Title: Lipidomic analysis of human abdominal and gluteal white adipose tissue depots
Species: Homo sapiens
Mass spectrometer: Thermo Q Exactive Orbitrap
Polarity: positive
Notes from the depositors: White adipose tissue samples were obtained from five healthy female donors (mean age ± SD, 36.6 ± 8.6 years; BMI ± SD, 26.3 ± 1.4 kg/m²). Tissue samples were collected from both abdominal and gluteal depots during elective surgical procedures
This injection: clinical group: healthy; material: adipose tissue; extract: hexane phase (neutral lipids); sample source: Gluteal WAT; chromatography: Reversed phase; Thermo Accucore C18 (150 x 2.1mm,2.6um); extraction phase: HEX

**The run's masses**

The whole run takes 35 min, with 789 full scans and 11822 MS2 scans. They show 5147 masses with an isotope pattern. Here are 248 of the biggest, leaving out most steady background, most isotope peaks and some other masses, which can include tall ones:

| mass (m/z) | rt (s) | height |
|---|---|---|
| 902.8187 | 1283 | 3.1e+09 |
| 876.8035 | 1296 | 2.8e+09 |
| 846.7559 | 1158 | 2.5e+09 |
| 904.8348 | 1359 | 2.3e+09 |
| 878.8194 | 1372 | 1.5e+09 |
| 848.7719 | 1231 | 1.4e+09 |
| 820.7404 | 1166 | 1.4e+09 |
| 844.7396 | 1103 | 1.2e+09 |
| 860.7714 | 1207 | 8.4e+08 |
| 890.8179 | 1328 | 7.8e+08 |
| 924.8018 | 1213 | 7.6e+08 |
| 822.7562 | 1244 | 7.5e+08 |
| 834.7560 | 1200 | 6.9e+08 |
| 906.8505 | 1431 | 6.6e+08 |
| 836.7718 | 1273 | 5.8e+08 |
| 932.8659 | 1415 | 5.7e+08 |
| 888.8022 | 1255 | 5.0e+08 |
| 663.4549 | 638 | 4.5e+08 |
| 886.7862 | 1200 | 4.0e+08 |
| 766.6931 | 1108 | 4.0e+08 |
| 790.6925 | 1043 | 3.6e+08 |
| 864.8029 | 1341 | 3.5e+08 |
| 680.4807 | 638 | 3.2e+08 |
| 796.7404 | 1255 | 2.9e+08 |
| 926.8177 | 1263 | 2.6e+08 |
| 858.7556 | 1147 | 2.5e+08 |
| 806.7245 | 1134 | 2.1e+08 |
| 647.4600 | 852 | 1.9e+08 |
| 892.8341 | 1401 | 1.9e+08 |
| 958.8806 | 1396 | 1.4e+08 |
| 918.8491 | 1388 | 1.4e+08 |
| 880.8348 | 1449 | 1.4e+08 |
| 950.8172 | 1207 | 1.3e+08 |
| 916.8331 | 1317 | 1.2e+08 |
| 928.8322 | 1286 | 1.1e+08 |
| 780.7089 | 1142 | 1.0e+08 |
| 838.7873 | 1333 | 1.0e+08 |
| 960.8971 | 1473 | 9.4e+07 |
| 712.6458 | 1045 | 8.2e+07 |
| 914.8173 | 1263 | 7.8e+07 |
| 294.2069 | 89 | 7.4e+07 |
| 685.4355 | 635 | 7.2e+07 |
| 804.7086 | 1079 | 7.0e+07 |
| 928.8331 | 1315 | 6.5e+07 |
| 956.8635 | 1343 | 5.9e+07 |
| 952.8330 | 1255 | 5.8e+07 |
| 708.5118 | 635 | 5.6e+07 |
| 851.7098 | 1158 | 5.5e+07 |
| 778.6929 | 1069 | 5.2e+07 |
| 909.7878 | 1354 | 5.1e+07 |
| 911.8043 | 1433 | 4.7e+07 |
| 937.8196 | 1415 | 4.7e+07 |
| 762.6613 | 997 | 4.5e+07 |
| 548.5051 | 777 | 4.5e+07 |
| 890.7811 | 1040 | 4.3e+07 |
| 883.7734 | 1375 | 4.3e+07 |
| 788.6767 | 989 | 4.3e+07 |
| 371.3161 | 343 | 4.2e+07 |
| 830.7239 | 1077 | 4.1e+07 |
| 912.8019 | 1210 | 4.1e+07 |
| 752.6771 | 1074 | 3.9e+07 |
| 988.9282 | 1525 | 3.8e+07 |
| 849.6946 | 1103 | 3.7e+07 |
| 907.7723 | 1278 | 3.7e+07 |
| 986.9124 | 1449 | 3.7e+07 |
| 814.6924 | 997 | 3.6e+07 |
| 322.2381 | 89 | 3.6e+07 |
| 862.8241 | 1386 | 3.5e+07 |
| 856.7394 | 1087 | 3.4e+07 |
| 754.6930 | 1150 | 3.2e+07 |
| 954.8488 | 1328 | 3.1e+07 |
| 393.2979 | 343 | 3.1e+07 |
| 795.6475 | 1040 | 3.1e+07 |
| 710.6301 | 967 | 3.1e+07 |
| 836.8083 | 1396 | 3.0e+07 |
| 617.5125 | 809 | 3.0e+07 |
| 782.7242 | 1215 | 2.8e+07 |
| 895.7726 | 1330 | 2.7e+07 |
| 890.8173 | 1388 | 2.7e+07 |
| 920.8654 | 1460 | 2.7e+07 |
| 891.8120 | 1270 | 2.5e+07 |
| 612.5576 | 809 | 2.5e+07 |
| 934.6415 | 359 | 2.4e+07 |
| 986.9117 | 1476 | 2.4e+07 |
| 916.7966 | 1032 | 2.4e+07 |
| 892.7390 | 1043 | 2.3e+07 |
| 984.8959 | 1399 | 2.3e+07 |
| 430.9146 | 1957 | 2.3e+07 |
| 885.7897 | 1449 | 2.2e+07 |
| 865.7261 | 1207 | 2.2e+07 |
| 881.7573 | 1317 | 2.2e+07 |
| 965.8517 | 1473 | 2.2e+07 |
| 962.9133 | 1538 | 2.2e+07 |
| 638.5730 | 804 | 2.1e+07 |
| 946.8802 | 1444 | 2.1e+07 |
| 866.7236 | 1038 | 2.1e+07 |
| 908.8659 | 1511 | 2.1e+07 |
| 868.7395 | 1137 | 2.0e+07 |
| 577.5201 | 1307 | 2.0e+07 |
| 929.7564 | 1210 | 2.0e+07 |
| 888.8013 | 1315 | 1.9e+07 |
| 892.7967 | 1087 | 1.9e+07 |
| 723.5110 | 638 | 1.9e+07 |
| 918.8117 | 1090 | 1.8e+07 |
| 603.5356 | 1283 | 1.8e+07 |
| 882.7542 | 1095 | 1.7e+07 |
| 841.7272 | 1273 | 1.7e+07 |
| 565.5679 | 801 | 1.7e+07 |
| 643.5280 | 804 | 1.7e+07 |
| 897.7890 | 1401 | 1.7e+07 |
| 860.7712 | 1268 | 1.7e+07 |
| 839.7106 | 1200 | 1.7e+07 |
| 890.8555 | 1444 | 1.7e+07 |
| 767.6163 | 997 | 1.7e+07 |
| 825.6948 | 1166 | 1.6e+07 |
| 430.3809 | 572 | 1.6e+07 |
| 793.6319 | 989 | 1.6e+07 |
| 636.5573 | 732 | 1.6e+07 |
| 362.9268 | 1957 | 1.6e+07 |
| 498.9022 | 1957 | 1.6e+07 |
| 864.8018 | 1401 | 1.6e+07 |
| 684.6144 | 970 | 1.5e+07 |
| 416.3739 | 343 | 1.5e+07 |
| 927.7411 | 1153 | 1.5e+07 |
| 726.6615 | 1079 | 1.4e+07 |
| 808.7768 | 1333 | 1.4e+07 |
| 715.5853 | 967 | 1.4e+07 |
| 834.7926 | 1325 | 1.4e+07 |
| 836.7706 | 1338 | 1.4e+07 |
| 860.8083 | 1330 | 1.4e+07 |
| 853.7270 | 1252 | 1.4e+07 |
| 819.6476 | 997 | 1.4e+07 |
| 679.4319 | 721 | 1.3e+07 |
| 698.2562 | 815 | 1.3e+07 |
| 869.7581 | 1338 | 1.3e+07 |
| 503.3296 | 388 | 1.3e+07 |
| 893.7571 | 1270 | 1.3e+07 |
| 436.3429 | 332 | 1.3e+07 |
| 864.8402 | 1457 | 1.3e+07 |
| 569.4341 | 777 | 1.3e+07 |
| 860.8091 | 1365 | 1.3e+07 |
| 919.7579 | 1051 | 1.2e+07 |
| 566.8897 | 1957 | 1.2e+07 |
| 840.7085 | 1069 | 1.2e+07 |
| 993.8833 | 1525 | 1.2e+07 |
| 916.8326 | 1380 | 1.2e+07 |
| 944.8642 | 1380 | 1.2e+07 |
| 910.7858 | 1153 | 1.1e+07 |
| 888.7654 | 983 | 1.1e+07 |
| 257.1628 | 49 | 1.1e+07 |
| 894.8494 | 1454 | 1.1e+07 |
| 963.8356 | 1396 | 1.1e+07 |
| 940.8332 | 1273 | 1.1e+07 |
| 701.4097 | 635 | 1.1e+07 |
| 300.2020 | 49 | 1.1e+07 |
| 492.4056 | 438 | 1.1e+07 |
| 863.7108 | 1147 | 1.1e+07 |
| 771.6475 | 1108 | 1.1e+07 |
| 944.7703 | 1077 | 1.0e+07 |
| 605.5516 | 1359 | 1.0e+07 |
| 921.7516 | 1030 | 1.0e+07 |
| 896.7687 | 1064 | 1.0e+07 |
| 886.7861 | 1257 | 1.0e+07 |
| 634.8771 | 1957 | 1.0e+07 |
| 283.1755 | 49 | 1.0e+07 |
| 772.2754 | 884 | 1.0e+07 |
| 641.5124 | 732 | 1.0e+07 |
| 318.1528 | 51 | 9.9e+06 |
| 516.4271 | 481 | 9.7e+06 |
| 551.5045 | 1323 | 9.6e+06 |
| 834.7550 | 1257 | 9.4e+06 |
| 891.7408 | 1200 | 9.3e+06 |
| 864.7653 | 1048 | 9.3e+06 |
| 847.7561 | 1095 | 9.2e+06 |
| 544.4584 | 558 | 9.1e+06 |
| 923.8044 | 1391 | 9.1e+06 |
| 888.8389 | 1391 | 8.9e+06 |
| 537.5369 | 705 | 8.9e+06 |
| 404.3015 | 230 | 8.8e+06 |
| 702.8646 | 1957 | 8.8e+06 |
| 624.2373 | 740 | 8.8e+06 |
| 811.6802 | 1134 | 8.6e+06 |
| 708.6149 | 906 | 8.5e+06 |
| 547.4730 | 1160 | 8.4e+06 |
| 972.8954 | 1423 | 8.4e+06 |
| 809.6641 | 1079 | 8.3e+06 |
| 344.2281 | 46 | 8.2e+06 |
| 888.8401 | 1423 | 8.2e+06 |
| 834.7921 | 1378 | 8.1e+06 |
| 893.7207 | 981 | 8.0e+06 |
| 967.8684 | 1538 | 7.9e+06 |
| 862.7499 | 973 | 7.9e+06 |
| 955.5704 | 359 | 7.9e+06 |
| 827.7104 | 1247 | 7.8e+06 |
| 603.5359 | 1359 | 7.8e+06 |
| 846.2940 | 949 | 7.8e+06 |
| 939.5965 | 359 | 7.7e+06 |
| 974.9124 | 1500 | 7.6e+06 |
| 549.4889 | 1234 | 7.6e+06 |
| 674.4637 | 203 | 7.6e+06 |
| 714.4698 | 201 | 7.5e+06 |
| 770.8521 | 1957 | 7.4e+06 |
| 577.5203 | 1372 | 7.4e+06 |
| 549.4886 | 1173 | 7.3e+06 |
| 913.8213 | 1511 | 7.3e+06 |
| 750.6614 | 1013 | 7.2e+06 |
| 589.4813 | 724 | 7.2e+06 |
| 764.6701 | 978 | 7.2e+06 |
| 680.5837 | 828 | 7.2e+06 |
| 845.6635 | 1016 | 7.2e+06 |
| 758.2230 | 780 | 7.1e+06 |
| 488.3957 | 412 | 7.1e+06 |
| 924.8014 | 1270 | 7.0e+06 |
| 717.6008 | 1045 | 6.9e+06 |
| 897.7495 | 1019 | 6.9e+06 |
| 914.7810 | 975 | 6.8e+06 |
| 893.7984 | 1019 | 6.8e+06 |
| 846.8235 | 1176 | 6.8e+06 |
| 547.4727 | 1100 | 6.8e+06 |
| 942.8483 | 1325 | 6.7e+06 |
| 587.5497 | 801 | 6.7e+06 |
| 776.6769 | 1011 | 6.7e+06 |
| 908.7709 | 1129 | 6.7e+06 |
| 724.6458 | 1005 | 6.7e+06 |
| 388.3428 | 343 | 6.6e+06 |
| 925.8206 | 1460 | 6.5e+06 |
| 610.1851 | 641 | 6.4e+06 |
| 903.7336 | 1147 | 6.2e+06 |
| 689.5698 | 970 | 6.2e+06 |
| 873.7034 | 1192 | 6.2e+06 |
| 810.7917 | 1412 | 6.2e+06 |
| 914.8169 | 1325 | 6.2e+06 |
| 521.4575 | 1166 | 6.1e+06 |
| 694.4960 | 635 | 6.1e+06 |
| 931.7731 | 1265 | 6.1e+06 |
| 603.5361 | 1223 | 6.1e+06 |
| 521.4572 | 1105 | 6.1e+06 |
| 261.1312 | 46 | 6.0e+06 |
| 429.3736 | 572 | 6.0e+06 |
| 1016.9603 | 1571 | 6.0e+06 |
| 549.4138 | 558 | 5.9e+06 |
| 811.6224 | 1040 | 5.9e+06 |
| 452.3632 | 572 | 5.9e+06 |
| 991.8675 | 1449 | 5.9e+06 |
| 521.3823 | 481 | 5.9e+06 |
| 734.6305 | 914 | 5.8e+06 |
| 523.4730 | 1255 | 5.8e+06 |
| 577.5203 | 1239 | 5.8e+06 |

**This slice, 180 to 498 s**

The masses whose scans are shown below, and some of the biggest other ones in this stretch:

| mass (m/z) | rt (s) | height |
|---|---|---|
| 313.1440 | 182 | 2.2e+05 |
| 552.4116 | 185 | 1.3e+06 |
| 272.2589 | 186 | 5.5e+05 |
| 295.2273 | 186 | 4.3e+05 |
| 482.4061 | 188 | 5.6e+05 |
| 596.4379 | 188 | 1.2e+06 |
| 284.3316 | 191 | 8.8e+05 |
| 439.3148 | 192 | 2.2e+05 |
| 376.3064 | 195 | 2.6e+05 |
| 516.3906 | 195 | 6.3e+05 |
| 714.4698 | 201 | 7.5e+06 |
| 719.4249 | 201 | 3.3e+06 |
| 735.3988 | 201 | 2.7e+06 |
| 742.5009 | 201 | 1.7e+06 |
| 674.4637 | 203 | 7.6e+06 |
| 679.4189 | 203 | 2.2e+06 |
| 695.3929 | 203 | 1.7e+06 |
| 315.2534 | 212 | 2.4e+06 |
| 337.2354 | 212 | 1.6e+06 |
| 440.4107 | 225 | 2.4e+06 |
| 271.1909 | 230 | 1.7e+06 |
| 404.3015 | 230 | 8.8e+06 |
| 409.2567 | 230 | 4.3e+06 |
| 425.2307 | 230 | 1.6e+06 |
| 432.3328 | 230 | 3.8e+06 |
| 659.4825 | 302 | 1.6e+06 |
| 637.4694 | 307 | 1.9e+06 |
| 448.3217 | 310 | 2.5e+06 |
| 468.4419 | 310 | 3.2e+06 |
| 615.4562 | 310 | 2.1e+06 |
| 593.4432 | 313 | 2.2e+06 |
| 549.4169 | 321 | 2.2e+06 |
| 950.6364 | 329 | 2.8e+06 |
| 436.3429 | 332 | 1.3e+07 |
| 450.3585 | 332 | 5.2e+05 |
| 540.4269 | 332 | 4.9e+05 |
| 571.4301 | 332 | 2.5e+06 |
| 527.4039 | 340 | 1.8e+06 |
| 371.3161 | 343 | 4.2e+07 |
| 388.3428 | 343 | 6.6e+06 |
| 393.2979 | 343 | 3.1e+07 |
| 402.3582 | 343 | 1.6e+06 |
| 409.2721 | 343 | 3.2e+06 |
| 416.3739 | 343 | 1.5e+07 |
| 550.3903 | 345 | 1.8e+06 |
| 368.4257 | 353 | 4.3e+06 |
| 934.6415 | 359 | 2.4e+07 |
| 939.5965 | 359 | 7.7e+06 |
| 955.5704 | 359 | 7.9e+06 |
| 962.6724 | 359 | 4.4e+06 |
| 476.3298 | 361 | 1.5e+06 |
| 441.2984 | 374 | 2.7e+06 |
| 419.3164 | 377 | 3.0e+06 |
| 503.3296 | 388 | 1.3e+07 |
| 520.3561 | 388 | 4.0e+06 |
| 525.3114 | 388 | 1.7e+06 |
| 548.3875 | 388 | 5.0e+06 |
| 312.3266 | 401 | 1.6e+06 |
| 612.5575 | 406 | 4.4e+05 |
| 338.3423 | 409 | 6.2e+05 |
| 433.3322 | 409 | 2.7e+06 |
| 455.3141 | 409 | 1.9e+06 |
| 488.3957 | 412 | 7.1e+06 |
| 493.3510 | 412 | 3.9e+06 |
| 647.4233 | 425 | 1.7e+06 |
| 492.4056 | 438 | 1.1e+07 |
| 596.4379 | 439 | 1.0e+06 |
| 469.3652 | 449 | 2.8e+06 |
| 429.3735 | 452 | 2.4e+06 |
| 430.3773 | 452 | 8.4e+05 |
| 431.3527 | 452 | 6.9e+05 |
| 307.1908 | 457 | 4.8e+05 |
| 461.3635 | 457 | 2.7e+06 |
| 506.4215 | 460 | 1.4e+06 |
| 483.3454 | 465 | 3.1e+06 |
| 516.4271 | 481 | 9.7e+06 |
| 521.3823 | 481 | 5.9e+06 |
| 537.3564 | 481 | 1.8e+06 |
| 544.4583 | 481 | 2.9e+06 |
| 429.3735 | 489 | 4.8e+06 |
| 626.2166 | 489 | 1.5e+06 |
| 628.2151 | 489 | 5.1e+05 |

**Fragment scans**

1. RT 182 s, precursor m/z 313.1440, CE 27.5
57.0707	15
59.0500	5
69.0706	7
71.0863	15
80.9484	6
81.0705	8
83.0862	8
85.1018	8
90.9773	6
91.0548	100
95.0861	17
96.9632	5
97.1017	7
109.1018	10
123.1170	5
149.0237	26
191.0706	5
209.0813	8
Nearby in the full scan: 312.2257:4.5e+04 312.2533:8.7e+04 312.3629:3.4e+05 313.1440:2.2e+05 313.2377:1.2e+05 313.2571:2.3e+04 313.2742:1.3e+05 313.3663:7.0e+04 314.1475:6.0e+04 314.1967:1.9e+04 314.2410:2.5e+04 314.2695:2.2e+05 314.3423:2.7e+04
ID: C19H21O4+; most likely C19H20O4 as [M+H]+. No structure assigned. Class: Benzene and substituted derivatives.
Annotated peaks:
209.0813 C11H13O4+ (C8H8 lost)
191.0706 C11H11O3+ (C8H10O lost)
149.0237 C8H5O3+ (C11H16O lost)
109.1018 C8H13+
97.1017 C7H13+
95.0861 C7H11+
91.0548 C7H7+
85.1018 C6H13+
83.0862 C6H11+
81.0705 C6H9+
71.0863 C5H11+
69.0706 C5H9+
59.0500 C3H7O+
57.0707 C4H9+

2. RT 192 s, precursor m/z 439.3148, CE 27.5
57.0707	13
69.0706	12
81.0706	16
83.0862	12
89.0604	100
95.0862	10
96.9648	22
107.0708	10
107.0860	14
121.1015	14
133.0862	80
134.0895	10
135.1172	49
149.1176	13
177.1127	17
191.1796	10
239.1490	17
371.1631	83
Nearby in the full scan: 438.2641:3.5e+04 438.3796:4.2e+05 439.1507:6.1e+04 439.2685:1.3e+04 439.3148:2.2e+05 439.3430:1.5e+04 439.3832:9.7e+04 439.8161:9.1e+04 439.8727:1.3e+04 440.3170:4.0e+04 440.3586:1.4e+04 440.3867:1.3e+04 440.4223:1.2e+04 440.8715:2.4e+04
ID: Fragments with one fitting formula: 133.0862 C6H13O3+, 107.0860 C8H11+, 107.0708 C4H11O3+, 95.0862 C7H11+, 89.0604 C4H9O2+, 83.0862 C6H11+, 81.0706 C6H9+, 69.0706 C5H9+.

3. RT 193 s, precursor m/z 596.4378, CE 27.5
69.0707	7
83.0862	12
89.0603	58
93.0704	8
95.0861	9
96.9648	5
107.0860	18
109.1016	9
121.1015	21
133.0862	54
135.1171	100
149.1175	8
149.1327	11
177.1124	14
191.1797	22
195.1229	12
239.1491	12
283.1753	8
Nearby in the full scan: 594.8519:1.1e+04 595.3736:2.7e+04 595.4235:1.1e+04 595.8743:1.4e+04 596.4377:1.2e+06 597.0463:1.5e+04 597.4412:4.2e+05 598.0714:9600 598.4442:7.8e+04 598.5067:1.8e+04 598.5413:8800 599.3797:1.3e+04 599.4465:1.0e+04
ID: Tentative composition C30H62NO10+.
Annotated peaks:
239.1491 C10H23O6+
195.1229 C8H19O5+
191.1797 C14H23+
177.1124 C8H17O4+
133.0862 C6H13O3+
109.1016 C8H13+
107.0860 C8H11+
95.0861 C7H11+
93.0704 C7H9+
89.0603 C4H9O2+
83.0862 C6H11+
69.0707 C5H9+

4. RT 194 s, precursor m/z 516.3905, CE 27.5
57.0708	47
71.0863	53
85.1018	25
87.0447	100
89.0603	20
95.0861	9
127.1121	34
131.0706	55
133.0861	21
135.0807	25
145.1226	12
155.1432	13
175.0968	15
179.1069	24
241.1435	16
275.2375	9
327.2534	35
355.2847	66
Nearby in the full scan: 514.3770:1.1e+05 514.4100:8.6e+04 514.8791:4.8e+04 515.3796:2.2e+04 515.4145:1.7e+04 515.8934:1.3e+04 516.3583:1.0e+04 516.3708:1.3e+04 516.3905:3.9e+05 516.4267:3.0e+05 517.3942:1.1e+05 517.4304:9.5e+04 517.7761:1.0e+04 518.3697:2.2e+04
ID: Tentative composition C28H54NO7+. This spectrum alone may not be enough to confirm it.
Annotated peaks:
327.2534 C19H35O4+ (C9H19NO3 lost)
275.2375 C19H31O+
179.1069 C11H15O2+
175.0968 C8H15O4+
155.1432 C10H19O+
145.1226 C8H17O2+
135.0807 C9H11O+
131.0706 C6H11O3+
127.1121 C8H15O+
95.0861 C7H11+
87.0447 C4H7O2+
85.1018 C6H13+
71.0863 C5H11+
57.0708 C4H9+
Structure candidates for C28H50O7 [M+NH4]+, most likely first:
CCOCCOCCOCCOCCOCCOCCOc1ccc(C(C)(C)CC(C)(C)C)cc1 (in silico), p=0.12
other, p=0.88

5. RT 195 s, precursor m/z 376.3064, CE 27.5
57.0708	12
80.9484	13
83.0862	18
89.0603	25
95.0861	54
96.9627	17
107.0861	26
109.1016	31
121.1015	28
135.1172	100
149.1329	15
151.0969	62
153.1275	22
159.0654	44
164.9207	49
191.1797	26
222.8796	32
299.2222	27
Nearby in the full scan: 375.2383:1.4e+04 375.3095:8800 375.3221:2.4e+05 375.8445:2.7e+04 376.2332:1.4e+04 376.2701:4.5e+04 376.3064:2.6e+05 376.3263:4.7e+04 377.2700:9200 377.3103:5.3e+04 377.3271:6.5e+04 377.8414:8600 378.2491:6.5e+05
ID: Tentative composition C20H42NO5+.
Annotated peaks:
299.2222 C17H31O4+
191.1797 C14H23+
159.0654 C7H11O4+
153.1275 C10H17O+
151.0969 C6H15O4+
109.1016 C8H13+
107.0861 C8H11+
95.0861 C7H11+
83.0862 C6H11+
57.0708 C4H9+

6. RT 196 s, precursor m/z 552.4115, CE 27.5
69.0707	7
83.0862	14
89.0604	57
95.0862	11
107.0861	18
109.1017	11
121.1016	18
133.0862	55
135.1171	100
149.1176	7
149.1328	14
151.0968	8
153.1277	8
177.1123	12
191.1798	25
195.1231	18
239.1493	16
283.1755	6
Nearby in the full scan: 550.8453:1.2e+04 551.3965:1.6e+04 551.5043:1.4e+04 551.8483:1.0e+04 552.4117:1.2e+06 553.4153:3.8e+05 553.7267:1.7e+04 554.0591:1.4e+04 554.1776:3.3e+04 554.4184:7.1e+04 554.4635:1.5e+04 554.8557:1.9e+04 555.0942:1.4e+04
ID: Tentative composition C28H58NO9+.
Annotated peaks:
283.1755 C12H27O7+
239.1493 C10H23O6+
195.1231 C8H19O5+
191.1798 C14H23+
177.1123 C8H17O4+
153.1277 C10H17O+
151.0968 C6H15O4+
133.0862 C6H13O3+
109.1017 C8H13+
107.0861 C8H11+
95.0862 C7H11+
89.0604 C4H9O2+
83.0862 C6H11+
69.0707 C5H9+

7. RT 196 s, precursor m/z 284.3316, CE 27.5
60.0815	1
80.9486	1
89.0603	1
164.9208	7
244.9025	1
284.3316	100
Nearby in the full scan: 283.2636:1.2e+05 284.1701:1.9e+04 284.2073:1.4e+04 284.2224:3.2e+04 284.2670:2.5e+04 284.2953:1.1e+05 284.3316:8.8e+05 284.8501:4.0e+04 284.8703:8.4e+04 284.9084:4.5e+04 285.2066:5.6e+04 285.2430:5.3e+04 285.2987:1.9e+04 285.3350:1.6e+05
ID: Fragments with one fitting formula: 60.0815 C3H10N+.

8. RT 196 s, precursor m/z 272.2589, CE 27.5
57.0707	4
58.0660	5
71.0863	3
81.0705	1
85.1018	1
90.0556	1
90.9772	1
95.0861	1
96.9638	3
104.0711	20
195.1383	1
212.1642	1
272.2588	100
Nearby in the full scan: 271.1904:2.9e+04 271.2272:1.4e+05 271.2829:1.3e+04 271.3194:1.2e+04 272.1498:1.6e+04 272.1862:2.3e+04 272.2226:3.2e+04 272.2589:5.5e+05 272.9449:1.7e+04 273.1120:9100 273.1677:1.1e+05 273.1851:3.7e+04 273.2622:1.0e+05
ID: Tentatively 2-(Dodecyldimethylammonio)acetate, CCCCCCCCCCCC[N+](C)(C)CC(=O)[O-] or a related isomer (C16H33NO2, [M+H]+). Class: Carboxylic acids and derivatives.
Annotated peaks:
272.2588 C16H34NO2+ precursor
104.0711 C4H10NO2+ (C12H24 lost)
85.1018 C6H13+ (C10H21NO2 lost)
81.0705 C6H9+
71.0863 C5H11+
58.0660 C3H8N+
57.0707 C4H9+

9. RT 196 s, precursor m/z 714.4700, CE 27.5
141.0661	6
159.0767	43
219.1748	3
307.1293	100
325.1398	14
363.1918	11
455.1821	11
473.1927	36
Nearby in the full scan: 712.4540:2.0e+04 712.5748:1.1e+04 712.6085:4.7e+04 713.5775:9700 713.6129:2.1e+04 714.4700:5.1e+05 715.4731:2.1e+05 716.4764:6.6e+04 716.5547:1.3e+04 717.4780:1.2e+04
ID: Likely Antioxidant 697, CC(C)(C)c1cc(CCC(=O)OCCNC(=O)C(=O)NCCOC(=O)CCc2cc(C(C)(C)C)c(O)c(C(C)(C)C)c2)cc(C(C)(C)C)c1O (C40H60N2O8, [M+NH4]+).
Annotated peaks:
473.1927 C24H29N2O8+
307.1293 C15H19N2O5+
159.0767 C6H11N2O3+
141.0661 C6H9N2O2+
Structure candidates for C40H60N2O8 [M+NH4]+, most likely first:
Antioxidant 697, CC(C)(C)c1cc(CCC(=O)OCCNC(=O)C(=O)NCCOC(=O)CCc2cc(C(C)(C)C)c(O)c(C(C)(C)C)c2)cc(C(C)(C)C)c1O, p=0.84
other, p=0.16

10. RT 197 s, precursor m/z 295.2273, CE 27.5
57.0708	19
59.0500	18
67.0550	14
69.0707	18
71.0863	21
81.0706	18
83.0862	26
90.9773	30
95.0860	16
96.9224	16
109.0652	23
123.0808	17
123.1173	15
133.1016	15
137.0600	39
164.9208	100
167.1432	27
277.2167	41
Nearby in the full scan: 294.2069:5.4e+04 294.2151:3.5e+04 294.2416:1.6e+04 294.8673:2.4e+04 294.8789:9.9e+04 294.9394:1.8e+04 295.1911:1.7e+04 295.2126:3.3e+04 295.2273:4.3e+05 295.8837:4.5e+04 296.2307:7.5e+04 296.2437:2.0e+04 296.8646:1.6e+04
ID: C18H31O3+; most likely C18H30O3 as [M+H]+. No structure assigned.
Annotated peaks:
277.2167 C18H29O2+ (H2O lost)
167.1432 C11H19O+ (C7H12O2 lost)
137.0600 C8H9O2+ (C10H22O lost)
133.1016 C10H13+ (C8H18O3 lost)
123.0808 C8H11O+ (C10H20O2 lost)
109.0652 C7H9O+ (C11H22O2 lost)
95.0860 C7H11+
83.0862 C6H11+
81.0706 C6H9+
71.0863 C5H11+
69.0707 C5H9+
67.0550 C5H7+
59.0500 C3H7O+
57.0708 C4H9+

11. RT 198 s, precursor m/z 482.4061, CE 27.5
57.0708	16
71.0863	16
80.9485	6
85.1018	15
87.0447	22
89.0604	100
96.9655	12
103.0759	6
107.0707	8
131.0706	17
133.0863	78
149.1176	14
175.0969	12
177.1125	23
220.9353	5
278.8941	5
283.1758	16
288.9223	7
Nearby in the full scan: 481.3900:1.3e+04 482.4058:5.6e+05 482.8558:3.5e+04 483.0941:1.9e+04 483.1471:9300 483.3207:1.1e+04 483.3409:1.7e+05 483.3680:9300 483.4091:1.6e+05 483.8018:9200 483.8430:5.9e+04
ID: C25H56NO7+; most likely C25H52O7 as [M+NH4]+. No structure assigned.
Annotated peaks:
283.1758 C12H27O7+ (C13H29N lost)
175.0969 C8H15O4+
131.0706 C6H11O3+
107.0707 C4H11O3+
103.0759 C5H11O2+
87.0447 C4H7O2+
85.1018 C6H13+
71.0863 C5H11+
57.0708 C4H9+
Structure candidates for C25H52O7 [M+NH4]+, most likely first:
CCCCCCCCCCCCCOCCOCCOCCOCCOCCOCCO, p=0.23
CCCCCCCCCCCC(C)OCCOCCOCCOCCOCCOCCO (in silico), p=0.06
other, p=0.71

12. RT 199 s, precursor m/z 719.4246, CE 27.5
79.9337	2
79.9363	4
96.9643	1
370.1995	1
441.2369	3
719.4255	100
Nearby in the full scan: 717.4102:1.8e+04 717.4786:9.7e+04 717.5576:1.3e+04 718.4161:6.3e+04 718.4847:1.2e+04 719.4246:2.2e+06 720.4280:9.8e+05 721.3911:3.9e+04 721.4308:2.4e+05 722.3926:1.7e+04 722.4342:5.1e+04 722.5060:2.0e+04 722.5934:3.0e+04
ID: Elutes with scan 9, and the two masses fit one molecule, C40H60N2O8, as [M+NH4]+ there and [M+Na]+ here. That would make the ion C40H60N2NaO8+.

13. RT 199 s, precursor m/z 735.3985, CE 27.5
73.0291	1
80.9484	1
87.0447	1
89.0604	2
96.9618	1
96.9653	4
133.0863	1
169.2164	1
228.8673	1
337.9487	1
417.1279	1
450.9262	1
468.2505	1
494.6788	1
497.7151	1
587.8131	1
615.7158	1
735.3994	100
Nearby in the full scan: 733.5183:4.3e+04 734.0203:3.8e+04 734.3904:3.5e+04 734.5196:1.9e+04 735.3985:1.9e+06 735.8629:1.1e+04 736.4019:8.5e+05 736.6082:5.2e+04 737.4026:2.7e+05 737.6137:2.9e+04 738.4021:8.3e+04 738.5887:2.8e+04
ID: Appears at about the same time as scan 9, and together they fit one molecule, C40H60N2O8, as [M+NH4]+ there and [M+K]+ here. So this ion is probably C40H60KN2O8+.

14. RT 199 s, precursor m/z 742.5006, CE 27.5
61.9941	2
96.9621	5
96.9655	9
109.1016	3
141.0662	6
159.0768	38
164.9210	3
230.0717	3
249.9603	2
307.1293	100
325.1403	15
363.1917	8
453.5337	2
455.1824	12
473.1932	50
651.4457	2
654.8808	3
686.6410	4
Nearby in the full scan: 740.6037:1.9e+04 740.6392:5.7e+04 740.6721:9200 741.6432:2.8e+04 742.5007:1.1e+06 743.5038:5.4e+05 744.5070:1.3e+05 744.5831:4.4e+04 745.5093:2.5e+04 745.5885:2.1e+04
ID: Fragments with one fitting formula: 159.0768 C6H11N2O3+, 141.0662 C6H9N2O2+.

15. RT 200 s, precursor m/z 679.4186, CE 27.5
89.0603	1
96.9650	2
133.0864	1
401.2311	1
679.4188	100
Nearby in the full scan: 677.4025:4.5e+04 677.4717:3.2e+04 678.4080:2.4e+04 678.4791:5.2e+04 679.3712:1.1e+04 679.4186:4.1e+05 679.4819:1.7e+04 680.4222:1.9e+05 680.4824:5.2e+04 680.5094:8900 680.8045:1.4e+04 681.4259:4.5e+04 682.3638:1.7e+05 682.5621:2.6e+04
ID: Ion formula C39H60NaO8+; adduct and structure open. This ion alone may not settle the call.

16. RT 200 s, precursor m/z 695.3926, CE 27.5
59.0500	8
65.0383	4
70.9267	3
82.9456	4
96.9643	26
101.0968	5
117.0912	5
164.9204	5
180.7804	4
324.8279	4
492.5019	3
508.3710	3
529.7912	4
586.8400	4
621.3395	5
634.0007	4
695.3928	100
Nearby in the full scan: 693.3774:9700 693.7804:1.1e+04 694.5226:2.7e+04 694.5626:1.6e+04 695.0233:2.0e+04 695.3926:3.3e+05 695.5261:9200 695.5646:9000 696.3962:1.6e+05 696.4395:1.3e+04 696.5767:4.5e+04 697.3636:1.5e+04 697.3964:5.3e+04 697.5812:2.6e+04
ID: Elutes with scan 15, and the two masses fit one molecule, C39H60O8, as [M+Na]+ there and [M+K]+ here. So this ion is probably C39H60KO8+.

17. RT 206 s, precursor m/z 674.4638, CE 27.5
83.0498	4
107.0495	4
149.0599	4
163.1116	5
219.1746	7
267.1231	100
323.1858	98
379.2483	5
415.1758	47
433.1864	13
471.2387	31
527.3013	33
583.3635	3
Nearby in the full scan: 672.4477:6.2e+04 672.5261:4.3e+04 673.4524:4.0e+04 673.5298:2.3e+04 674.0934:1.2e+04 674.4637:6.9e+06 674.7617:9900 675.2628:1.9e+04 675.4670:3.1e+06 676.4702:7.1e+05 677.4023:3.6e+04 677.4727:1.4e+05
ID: Comes out with scan 15, and together they fit one molecule, C39H60O8, as [M+Na]+ there and [M+NH4]+ here. Likely CC(C)(C)c1cc(CCC(=O)OCC(CO)(CO)COC(=O)CCc2cc(C(C)(C)C)c(O)c(C(C)(C)C)c2)cc(C(C)(C)C)c1O (C39H60O8, [M+NH4]+). Class: Benzene and substituted derivatives.
Annotated peaks:
433.1864 C23H29O8+
323.1858 C18H27O5+
267.1231 C14H19O5+
219.1746 C15H23O+ from *Cc1cc(C(C)(C)C)c(O)c(C(C)(C)C)c1
163.1116 C11H15O+
83.0498 C5H7O+
Structure candidates for C39H60O8 [M+NH4]+, most likely first:
CC(C)(C)c1cc(CCC(=O)OCC(CO)(CO)COC(=O)CCc2cc(C(C)(C)C)c(O)c(C(C)(C)C)c2)cc(C(C)(C)C)c1O, p=0.77
other, p=0.23

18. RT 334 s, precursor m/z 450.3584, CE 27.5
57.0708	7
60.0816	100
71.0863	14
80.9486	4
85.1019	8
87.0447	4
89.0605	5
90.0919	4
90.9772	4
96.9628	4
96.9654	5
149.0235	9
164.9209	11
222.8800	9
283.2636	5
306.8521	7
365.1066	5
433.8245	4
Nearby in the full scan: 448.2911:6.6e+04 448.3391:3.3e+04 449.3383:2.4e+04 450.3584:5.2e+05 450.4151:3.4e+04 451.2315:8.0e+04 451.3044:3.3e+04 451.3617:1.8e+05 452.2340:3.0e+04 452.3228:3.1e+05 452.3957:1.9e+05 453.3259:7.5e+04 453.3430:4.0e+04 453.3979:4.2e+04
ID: Fragments with one fitting formula: 85.1019 C6H13+, 71.0863 C5H11+.

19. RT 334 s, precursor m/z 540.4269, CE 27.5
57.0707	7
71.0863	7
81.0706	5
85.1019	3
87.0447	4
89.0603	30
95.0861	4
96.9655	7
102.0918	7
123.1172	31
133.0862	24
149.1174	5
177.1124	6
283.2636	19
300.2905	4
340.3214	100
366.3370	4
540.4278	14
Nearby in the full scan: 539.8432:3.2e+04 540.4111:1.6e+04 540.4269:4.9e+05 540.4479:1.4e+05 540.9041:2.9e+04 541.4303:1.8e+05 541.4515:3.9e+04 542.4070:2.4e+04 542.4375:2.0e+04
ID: C31H58NO6+; most likely C31H57NO6 as [M+H]+. No structure assigned.
Annotated peaks:
540.4278 C31H58NO6+ precursor
340.3214 C21H42NO2+
283.2636 C18H35O2+
102.0918 C5H12NO+
87.0447 C4H7O2+
81.0706 C6H9+
71.0863 C5H11+
57.0707 C4H9+
Structure candidates for C31H57NO6 [M+H]+, most likely first:
CCCCCCCCCCCCCCCC(=O)OCCN1C(C)(C)CC(OC(=O)CCC(=O)O)CC1(C)C (in silico), p=0.23
other, p=0.77

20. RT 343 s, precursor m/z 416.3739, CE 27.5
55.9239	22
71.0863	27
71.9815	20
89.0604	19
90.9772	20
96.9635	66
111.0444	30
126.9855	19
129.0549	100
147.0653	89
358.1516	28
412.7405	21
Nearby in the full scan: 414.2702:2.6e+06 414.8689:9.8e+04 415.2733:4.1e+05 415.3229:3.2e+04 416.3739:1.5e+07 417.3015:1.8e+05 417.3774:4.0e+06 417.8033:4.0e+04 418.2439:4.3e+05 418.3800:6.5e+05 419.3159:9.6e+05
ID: C24H50NO4+; most likely C24H46O4 as [M+NH4]+. No structure assigned. Class: Fatty Acyls.
Annotated peaks:
147.0653 C6H11O4+
129.0549 C6H9O3+
111.0444 C6H7O2+
71.0863 C5H11+
Structure candidates for C24H46O4 [M+NH4]+, most likely first:
1-O-pentadecyl 6-O-propan-2-yl hexanedioate, CCCCCCCCCCCCCCCOC(=O)CCCCC(=O)OC(C)C, p=0.16
bis(2-ethylheptyl) hexanedioate, CCCCCC(CC)COC(=O)CCCCC(=O)OCC(CC)CCCCC (in silico), p=0.03
other, p=0.81

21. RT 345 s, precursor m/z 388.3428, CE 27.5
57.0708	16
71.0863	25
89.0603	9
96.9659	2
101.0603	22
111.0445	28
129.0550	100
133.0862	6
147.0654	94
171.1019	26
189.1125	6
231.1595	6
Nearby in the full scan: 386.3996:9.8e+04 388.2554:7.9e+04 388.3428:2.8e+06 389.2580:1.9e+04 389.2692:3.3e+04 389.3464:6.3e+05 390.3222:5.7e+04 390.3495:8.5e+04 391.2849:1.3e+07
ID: Ion formula C22H46NO4+; adduct and structure open.
Annotated peaks:
231.1595 C12H23O4+ (C10H23N lost)
189.1125 C9H17O4+ (C13H29N lost)
171.1019 C9H15O3+
147.0654 C6H11O4+
129.0550 C6H9O3+
111.0445 C6H7O2+
101.0603 C5H9O2+
71.0863 C5H11+
57.0708 C4H9+

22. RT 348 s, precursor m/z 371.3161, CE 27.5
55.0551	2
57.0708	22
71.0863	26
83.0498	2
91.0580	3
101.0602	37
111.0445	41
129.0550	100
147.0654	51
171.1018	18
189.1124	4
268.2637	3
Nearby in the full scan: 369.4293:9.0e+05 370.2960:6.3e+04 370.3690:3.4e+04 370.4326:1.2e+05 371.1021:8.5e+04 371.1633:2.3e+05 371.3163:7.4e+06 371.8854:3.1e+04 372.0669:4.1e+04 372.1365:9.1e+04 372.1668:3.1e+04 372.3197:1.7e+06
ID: Elutes with scan 21, and the two masses fit one molecule, C22H42O4, as [M+NH4]+ there and [M+H]+ here. Level 2: Di(2-ethylhexyl) adipate | C22H42O4 | [M+H]+ | CCCCC(CC)COC(=O)CCCCC(=O)OCC(CC)CCCC.
Annotated peaks:
147.0654 C6H11O4+
129.0550 C6H9O3+
111.0445 C6H7O2+
101.0602 C5H9O2+
83.0498 C5H7O+
71.0863 C5H11+
57.0708 C4H9+ from *CCCC
55.0551 C4H7+

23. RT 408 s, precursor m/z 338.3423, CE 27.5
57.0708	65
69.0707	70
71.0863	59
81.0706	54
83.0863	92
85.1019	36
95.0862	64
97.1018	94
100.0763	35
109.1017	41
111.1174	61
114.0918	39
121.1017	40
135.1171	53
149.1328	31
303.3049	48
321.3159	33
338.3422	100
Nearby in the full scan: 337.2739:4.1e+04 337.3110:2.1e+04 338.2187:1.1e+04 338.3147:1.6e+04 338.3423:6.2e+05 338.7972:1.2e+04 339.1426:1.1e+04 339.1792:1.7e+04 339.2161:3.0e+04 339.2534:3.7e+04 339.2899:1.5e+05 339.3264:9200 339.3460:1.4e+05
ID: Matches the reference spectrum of FA 22:1 amide: C22H43NO, ion [M+H]+. The chain is known only by its carbons and double bonds.
Annotated peaks:
338.3422 C22H44NO+ precursor
321.3159 C22H41O+ (NH3 lost)
114.0918 C6H12NO+
111.1174 C8H15+
109.1017 C8H13+
100.0763 C5H10NO+
97.1018 C7H13+
95.0862 C7H11+
85.1019 C6H13+
83.0863 C6H11+
81.0706 C6H9+
71.0863 C5H11+
69.0707 C5H9+
57.0708 C4H9+

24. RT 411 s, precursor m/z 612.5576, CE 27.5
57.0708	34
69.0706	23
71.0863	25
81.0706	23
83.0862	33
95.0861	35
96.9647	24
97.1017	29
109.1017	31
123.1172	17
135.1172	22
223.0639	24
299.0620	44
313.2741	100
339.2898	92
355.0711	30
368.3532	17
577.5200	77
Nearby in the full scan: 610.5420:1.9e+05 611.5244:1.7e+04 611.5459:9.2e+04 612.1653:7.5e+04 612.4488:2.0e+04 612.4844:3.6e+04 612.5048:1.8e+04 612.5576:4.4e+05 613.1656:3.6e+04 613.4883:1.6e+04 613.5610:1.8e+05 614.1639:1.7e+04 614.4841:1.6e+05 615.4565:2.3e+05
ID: Ion formula C37H74NO5+; adduct and structure open. Class: Glycerolipids.
Annotated peaks:
577.5200 C37H69O4+ (H2O + NH3 lost)
368.3532 C23H46NO2+
339.2898 C21H39O3+
313.2741 C19H37O3+
109.1017 C8H13+
97.1017 C7H13+
95.0861 C7H11+
83.0862 C6H11+
81.0706 C6H9+
71.0863 C5H11+
69.0706 C5H9+
57.0708 C4H9+

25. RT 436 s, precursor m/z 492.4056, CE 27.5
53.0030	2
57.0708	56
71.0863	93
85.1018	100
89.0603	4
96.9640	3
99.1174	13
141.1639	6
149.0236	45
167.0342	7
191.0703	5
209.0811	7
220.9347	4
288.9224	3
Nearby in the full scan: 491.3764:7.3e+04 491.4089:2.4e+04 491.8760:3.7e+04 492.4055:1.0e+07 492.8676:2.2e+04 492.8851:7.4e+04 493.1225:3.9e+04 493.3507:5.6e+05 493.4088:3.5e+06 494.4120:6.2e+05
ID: C30H54NO4+; most likely C30H50O4 as [M+NH4]+. No structure assigned.
Annotated peaks:
209.0811 C11H13O4+
191.0703 C11H11O3+
167.0342 C8H7O4+
149.0236 C8H5O3+
141.1639 C10H21+
99.1174 C7H15+
85.1018 C6H13+
71.0863 C5H11+
57.0708 C4H9+
Structure candidates for C30H50O4 [M+NH4]+, most likely first:
Diundecyl phthalate, CCCCCCCCCCCOC(=O)c1ccccc1C(=O)OCCCCCCCCCCC, p=0.15
bis(9-methyldecyl) benzene-1,2-dicarboxylate, CC(C)CCCCCCCCOC(=O)c1ccccc1C(=O)OCCCCCCCCC(C)C, p=0.11
1-O-decyl 2-O-dodecyl benzene-1,2-dicarboxylate, CCCCCCCCCCCCOC(=O)c1ccccc1C(=O)OCCCCCCCCCC, p=0.04
other, p=0.70

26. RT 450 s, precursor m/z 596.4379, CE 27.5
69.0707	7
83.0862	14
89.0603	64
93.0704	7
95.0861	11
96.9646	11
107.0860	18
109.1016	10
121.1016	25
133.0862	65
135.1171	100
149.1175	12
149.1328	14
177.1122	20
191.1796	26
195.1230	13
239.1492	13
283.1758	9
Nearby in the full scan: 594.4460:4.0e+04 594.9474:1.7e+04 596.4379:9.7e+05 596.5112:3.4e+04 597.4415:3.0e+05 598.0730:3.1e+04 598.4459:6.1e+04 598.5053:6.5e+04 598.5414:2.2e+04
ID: Tentative composition C30H62NO10+.
Annotated peaks:
283.1758 C12H27O7+
239.1492 C10H23O6+
195.1230 C8H19O5+
191.1796 C14H23+
177.1122 C8H17O4+
133.0862 C6H13O3+
109.1016 C8H13+
107.0860 C8H11+
95.0861 C7H11+
93.0704 C7H9+
89.0603 C4H9O2+
83.0862 C6H11+
69.0707 C5H9+

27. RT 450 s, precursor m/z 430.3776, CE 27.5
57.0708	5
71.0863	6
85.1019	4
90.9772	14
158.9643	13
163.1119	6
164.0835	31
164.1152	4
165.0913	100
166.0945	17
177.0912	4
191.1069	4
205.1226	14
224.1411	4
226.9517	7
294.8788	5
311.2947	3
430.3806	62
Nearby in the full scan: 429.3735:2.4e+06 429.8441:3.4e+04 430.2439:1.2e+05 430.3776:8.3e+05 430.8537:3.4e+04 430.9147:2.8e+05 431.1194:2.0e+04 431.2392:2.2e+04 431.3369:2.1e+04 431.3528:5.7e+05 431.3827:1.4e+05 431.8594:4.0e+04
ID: Tentative composition C29H49O2+. What was isolated is the M+1 isotope of that ion.

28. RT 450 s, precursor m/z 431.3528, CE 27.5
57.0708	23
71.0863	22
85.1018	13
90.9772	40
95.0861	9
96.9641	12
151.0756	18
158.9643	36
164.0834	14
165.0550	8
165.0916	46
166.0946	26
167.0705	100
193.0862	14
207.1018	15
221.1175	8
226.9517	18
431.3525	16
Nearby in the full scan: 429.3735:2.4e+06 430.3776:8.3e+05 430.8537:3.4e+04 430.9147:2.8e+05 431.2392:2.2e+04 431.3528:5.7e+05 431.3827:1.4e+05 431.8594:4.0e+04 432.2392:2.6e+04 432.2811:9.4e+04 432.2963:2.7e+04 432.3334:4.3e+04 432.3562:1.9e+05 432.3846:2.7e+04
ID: Tentative composition C28H47O3+.
Annotated peaks:
431.3525 C28H47O3+ precursor
221.1175 C13H17O3+
207.1018 C12H15O3+
193.0862 C11H13O3+
167.0705 C9H11O3+
165.0916 C10H13O2+
165.0550 C9H9O3+
164.0834 C10H12O2+•
151.0756 C9H11O2+
95.0861 C7H11+
85.1018 C6H13+
71.0863 C5H11+
57.0708 C4H9+
Structure candidates for C28H46O3 [M+H]+, most likely first:
CC(=CCC1=C(O)C(C)=C(C)C(=O)C1=O)CCCC(C)CCCC(C)CCCC(C)C, p=0.28
CC1=C(C)C2=C(CCC(C)(CCCC(C)CCCC(C)CCCC(C)C)O2)C(=O)C1=O, p=0.16
COC1=C(CC=C(C)CCCC(C)CCCC(C)CCCC(C)C)C(=O)C(C)=CC1=O, p=0.04
other, p=0.52

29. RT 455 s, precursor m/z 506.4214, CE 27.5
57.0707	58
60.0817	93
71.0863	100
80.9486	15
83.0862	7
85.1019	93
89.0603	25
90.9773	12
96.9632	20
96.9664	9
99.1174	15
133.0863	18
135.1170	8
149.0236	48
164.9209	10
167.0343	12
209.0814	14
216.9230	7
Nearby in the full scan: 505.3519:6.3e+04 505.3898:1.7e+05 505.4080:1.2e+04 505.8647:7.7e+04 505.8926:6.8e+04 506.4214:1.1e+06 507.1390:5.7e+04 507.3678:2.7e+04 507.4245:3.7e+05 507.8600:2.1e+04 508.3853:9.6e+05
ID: Ion formula C31H56NO4+; adduct and structure open.
Annotated peaks:
209.0814 C11H13O4+
167.0343 C8H7O4+
149.0236 C8H5O3+
99.1174 C7H15+
85.1019 C6H13+
83.0862 C6H11+
71.0863 C5H11+
57.0707 C4H9+

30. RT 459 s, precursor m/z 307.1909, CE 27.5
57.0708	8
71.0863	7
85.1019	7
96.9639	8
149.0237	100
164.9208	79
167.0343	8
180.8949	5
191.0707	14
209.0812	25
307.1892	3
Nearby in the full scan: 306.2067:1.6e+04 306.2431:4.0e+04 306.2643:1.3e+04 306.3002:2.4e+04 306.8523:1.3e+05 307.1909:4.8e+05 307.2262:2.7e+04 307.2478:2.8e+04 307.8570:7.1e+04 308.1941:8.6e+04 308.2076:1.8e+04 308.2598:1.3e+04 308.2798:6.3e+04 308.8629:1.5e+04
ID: C18H27O4+; most likely C18H26O4 as [M+H]+. No structure assigned. Class: Benzene and substituted derivatives.
Annotated peaks:
307.1892 C18H27O4+ precursor
209.0812 C11H13O4+ (C7H14 lost)
191.0707 C11H11O3+ (C7H16O lost)
167.0343 C8H7O4+ (C10H20 lost)
149.0237 C8H5O3+ (C10H22O lost)
85.1019 C6H13+
71.0863 C5H11+
57.0708 C4H9+

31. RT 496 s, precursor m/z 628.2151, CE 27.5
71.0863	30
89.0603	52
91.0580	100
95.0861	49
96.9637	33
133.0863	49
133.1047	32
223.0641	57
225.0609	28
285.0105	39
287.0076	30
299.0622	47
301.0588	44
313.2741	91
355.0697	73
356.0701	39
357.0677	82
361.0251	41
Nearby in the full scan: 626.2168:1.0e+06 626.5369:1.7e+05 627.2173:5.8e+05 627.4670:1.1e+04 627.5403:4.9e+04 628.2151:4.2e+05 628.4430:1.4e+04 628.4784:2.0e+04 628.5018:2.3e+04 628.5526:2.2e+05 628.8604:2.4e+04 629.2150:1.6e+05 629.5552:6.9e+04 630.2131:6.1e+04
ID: Fragments with one fitting formula: 133.0863 C6H13O3+, 95.0861 C7H11+, 89.0603 C4H9O2+, 71.0863 C5H11+.

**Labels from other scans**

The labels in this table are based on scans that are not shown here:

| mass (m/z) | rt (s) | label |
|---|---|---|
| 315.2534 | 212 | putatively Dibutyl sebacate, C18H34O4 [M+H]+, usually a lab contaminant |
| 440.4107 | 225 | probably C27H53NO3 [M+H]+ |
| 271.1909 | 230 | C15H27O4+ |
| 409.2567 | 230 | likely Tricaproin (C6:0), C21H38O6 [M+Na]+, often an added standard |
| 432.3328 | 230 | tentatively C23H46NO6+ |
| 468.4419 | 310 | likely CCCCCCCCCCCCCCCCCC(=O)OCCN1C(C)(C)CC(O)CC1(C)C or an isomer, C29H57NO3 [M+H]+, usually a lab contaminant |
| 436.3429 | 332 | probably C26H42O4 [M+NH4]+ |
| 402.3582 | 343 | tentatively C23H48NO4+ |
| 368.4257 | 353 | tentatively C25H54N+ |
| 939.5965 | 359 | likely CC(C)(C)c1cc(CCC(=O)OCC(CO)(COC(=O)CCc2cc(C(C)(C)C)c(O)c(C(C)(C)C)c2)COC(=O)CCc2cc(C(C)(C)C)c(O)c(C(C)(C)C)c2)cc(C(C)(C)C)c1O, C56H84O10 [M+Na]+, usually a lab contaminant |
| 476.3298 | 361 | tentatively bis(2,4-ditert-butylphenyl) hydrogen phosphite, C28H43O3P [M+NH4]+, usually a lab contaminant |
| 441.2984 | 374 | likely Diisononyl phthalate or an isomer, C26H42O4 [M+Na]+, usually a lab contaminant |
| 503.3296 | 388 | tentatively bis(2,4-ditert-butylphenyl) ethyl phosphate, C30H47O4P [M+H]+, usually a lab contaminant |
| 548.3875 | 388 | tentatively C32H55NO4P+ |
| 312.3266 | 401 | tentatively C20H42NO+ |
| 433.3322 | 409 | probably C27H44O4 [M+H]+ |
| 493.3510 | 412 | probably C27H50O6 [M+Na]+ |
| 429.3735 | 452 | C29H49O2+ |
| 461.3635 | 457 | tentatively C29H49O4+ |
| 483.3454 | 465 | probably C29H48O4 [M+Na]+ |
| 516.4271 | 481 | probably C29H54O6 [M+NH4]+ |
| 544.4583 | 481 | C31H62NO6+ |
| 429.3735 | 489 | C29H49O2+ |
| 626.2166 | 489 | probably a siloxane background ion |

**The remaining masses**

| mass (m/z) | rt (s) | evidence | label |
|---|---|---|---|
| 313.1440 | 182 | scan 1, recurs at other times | probably C19H20O4 [M+H]+ (perhaps background, or a peak's tail) |
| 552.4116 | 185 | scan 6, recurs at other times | tentatively C28H58NO9+ (perhaps background, or a peak's tail) |
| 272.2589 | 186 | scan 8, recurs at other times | tentatively 2-(Dodecyldimethylammonio)acetate or an isomer, C16H33NO2 [M+H]+, usually a lab contaminant (perhaps background, or a peak's tail) |
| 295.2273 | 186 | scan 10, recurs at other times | probably C18H30O3 [M+H]+ (perhaps background, or a peak's tail) |
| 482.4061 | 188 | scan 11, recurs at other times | probably C25H52O7 [M+NH4]+ (perhaps background, or a peak's tail) |
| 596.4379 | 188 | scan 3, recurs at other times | tentatively C30H62NO10+ (perhaps background, or a peak's tail) |
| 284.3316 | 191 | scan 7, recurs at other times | unlabelled (perhaps background, or a peak's tail) |
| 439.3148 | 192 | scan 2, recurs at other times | unlabelled (perhaps background, or a peak's tail) |
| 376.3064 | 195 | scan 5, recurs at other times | tentatively C20H42NO5+ (perhaps background, or a peak's tail) |
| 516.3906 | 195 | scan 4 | tentatively C28H54NO7+ |
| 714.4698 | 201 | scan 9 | likely Antioxidant 697, C40H60N2O8 [M+NH4]+, usually a lab contaminant |
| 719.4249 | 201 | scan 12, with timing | probably [M+Na]+ of the molecule that gives 714.4698 (likely Antioxidant 697), usually a lab contaminant |
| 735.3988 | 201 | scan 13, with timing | probably [M+K]+ of the molecule that gives 714.4698 (likely Antioxidant 697), usually a lab contaminant |
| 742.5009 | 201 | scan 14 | unlabelled |
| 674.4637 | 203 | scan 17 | likely CC(C)(C)c1cc(CCC(=O)OCC(CO)(CO)COC(=O)CCc2cc(C(C)(C)C)c(O)c(C(C)(C)C)c2)cc(C(C)(C)C)c1O, C39H60O8 [M+NH4]+, usually a lab contaminant |
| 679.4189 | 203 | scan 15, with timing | probably [M+Na]+ of the molecule that gives 674.4637 (C39H60O8), usually a lab contaminant |
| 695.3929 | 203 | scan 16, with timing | probably [M+K]+ of the molecule that gives 674.4637 (C39H60O8), usually a lab contaminant |
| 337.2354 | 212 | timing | probably [M+Na]+ of the molecule that gives 315.2534 (putatively Dibutyl sebacate), usually a lab contaminant |
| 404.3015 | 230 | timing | probably [M+NH4]+ of the molecule that gives 409.2567 (likely Tricaproin (C6:0)), often an added standard |
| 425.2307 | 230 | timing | probably [M+K]+ of the molecule that gives 409.2567 (likely Tricaproin (C6:0)), often an added standard |
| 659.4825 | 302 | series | likely a PEG-type polymer or detergent, one of a series 44.026 Da apart in neutral mass |
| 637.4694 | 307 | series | likely a PEG-type polymer or detergent, one of a series 44.026 Da apart in neutral mass |
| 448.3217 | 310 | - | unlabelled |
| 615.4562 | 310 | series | likely a PEG-type polymer or detergent, one of a series 44.026 Da apart in neutral mass |
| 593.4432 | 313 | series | likely a PEG-type polymer or detergent, one of a series 44.026 Da apart in neutral mass |
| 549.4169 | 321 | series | likely a PEG-type polymer or detergent, one of a series 44.026 Da apart in neutral mass |
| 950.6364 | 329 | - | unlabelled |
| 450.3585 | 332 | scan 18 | unlabelled |
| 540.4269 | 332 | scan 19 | probably C31H57NO6 [M+H]+ |
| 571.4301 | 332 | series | likely a PEG-type polymer or detergent, one of a series 44.026 Da apart in neutral mass |
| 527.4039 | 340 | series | likely a PEG-type polymer or detergent, one of a series 44.026 Da apart in neutral mass |
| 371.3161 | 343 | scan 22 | putatively Di(2-ethylhexyl) adipate, C22H42O4 [M+H]+, usually a lab contaminant |
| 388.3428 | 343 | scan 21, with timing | probably [M+NH4]+ of the molecule that gives 371.3161 (putatively Di(2-ethylhexyl) adipate), usually a lab contaminant |
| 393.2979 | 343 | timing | probably [M+Na]+ of the molecule that gives 371.3161 (putatively Di(2-ethylhexyl) adipate), usually a lab contaminant |
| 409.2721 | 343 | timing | probably [M+K]+ of the molecule that gives 371.3161 (putatively Di(2-ethylhexyl) adipate), usually a lab contaminant |
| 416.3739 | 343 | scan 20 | probably C24H46O4 [M+NH4]+ |
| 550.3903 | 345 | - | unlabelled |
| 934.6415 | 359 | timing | probably [M+NH4]+ of the molecule that gives 939.5965 (C56H84O10), usually a lab contaminant |
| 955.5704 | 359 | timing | probably [M+K]+ of the molecule that gives 939.5965 (C56H84O10), usually a lab contaminant |
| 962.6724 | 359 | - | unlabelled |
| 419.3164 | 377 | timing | probably [M+H]+ of the molecule that gives 441.2984 (likely Diisononyl phthalate or an isomer), usually a lab contaminant |
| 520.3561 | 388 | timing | probably [M+NH4]+ of the molecule that gives 503.3296 (tentatively bis(2,4-ditert-butylphenyl) ethyl phosphate), usually a lab contaminant |
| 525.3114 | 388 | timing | probably [M+Na]+ of the molecule that gives 503.3296 (tentatively bis(2,4-ditert-butylphenyl) ethyl phosphate), usually a lab contaminant |
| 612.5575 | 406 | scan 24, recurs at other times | C37H74NO5+ (perhaps background, or a peak's tail) |
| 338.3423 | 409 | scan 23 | putatively FA 22:1 amide, C22H43NO [M+H]+, usually a lab contaminant |
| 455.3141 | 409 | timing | probably [M+Na]+ of the molecule that gives 433.3322 (C27H44O4) |
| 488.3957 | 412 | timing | probably [M+NH4]+ of the molecule that gives 493.3510 (C27H50O6) |
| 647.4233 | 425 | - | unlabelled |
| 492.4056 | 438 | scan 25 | probably C30H50O4 [M+NH4]+ |
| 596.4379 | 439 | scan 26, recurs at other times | tentatively C30H62NO10+ (perhaps background, or a peak's tail) |
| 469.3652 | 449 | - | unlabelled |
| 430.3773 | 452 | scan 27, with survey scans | probably an isotope peak of 429.3735 |
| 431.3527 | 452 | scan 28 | tentatively C28H47O3+ |
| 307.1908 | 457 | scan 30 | probably C18H26O4 [M+H]+ |
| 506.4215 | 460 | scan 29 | C31H56NO4+ |
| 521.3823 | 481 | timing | probably [M+Na]+ of the molecule that gives 516.4271 (C29H54O6) |
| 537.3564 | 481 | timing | probably [M+K]+ of the molecule that gives 516.4271 (C29H54O6) |
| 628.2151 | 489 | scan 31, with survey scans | probably an isotope peak of 626.2166 |

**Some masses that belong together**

- At 201 s, 3 masses probably come from one molecule, likely Antioxidant 697 (C40H60N2O8), usually a lab contaminant: 714.4698 [M+NH4]+, 719.4249 [M+Na]+ and 735.3988 [M+K]+.
- At 203 s, 3 masses probably come from one molecule, likely CC(C)(C)c1cc(CCC(=O)OCC(CO)(CO)COC(=O)CCc2cc(C(C)(C)C)c(O)c(C(C)(C)C)c2)cc(C(C)(C)C)c1O (C39H60O8), usually a lab contaminant: 674.4637 [M+NH4]+, 679.4189 [M+Na]+ and 695.3929 [M+K]+.
- At 212 s, 2 masses probably come from one molecule, putatively Dibutyl sebacate (C18H34O4), usually a lab contaminant: 315.2534 [M+H]+ and 337.2354 [M+Na]+.
- At 230 s, 3 masses probably come from one molecule, likely Tricaproin (C6:0) (C21H38O6), often an added standard: 409.2567 [M+Na]+, 404.3015 [M+NH4]+ and 425.2307 [M+K]+.
- At 343 s, 4 masses probably come from one molecule, putatively Di(2-ethylhexyl) adipate (C22H42O4), usually a lab contaminant: 371.3161 [M+H]+, 393.2979 [M+Na]+, 388.3428 [M+NH4]+ and 409.2721 [M+K]+.
- At 359 s, 3 masses probably come from one molecule, likely CC(C)(C)c1cc(CCC(=O)OCC(CO)(COC(=O)CCc2cc(C(C)(C)C)c(O)c(C(C)(C)C)c2)COC(=O)CCc2cc(C(C)(C)C)c(O)c(C(C)(C)C)c2)cc(C(C)(C)C)c1O (C56H84O10), usually a lab contaminant: 939.5965 [M+Na]+, 934.6415 [M+NH4]+ and 955.5704 [M+K]+.
- At 374 s, 2 masses probably come from one molecule, likely Diisononyl phthalate or an isomer (C26H42O4), usually a lab contaminant: 441.2984 [M+Na]+ and 419.3164 [M+H]+.
- At 388 s, 3 masses probably come from one molecule, tentatively bis(2,4-ditert-butylphenyl) ethyl phosphate (C30H47O4P), usually a lab contaminant: 503.3296 [M+H]+, 525.3114 [M+Na]+ and 520.3561 [M+NH4]+.
- At 409 s, 2 masses probably come from one molecule, C27H44O4: 433.3322 [M+H]+ and 455.3141 [M+Na]+.
- At 412 s, 2 masses probably come from one molecule, C27H50O6: 493.3510 [M+Na]+ and 488.3957 [M+NH4]+.
- At 481 s, 3 masses probably come from one molecule, C29H54O6: 516.4271 [M+NH4]+, 521.3823 [M+Na]+ and 537.3564 [M+K]+.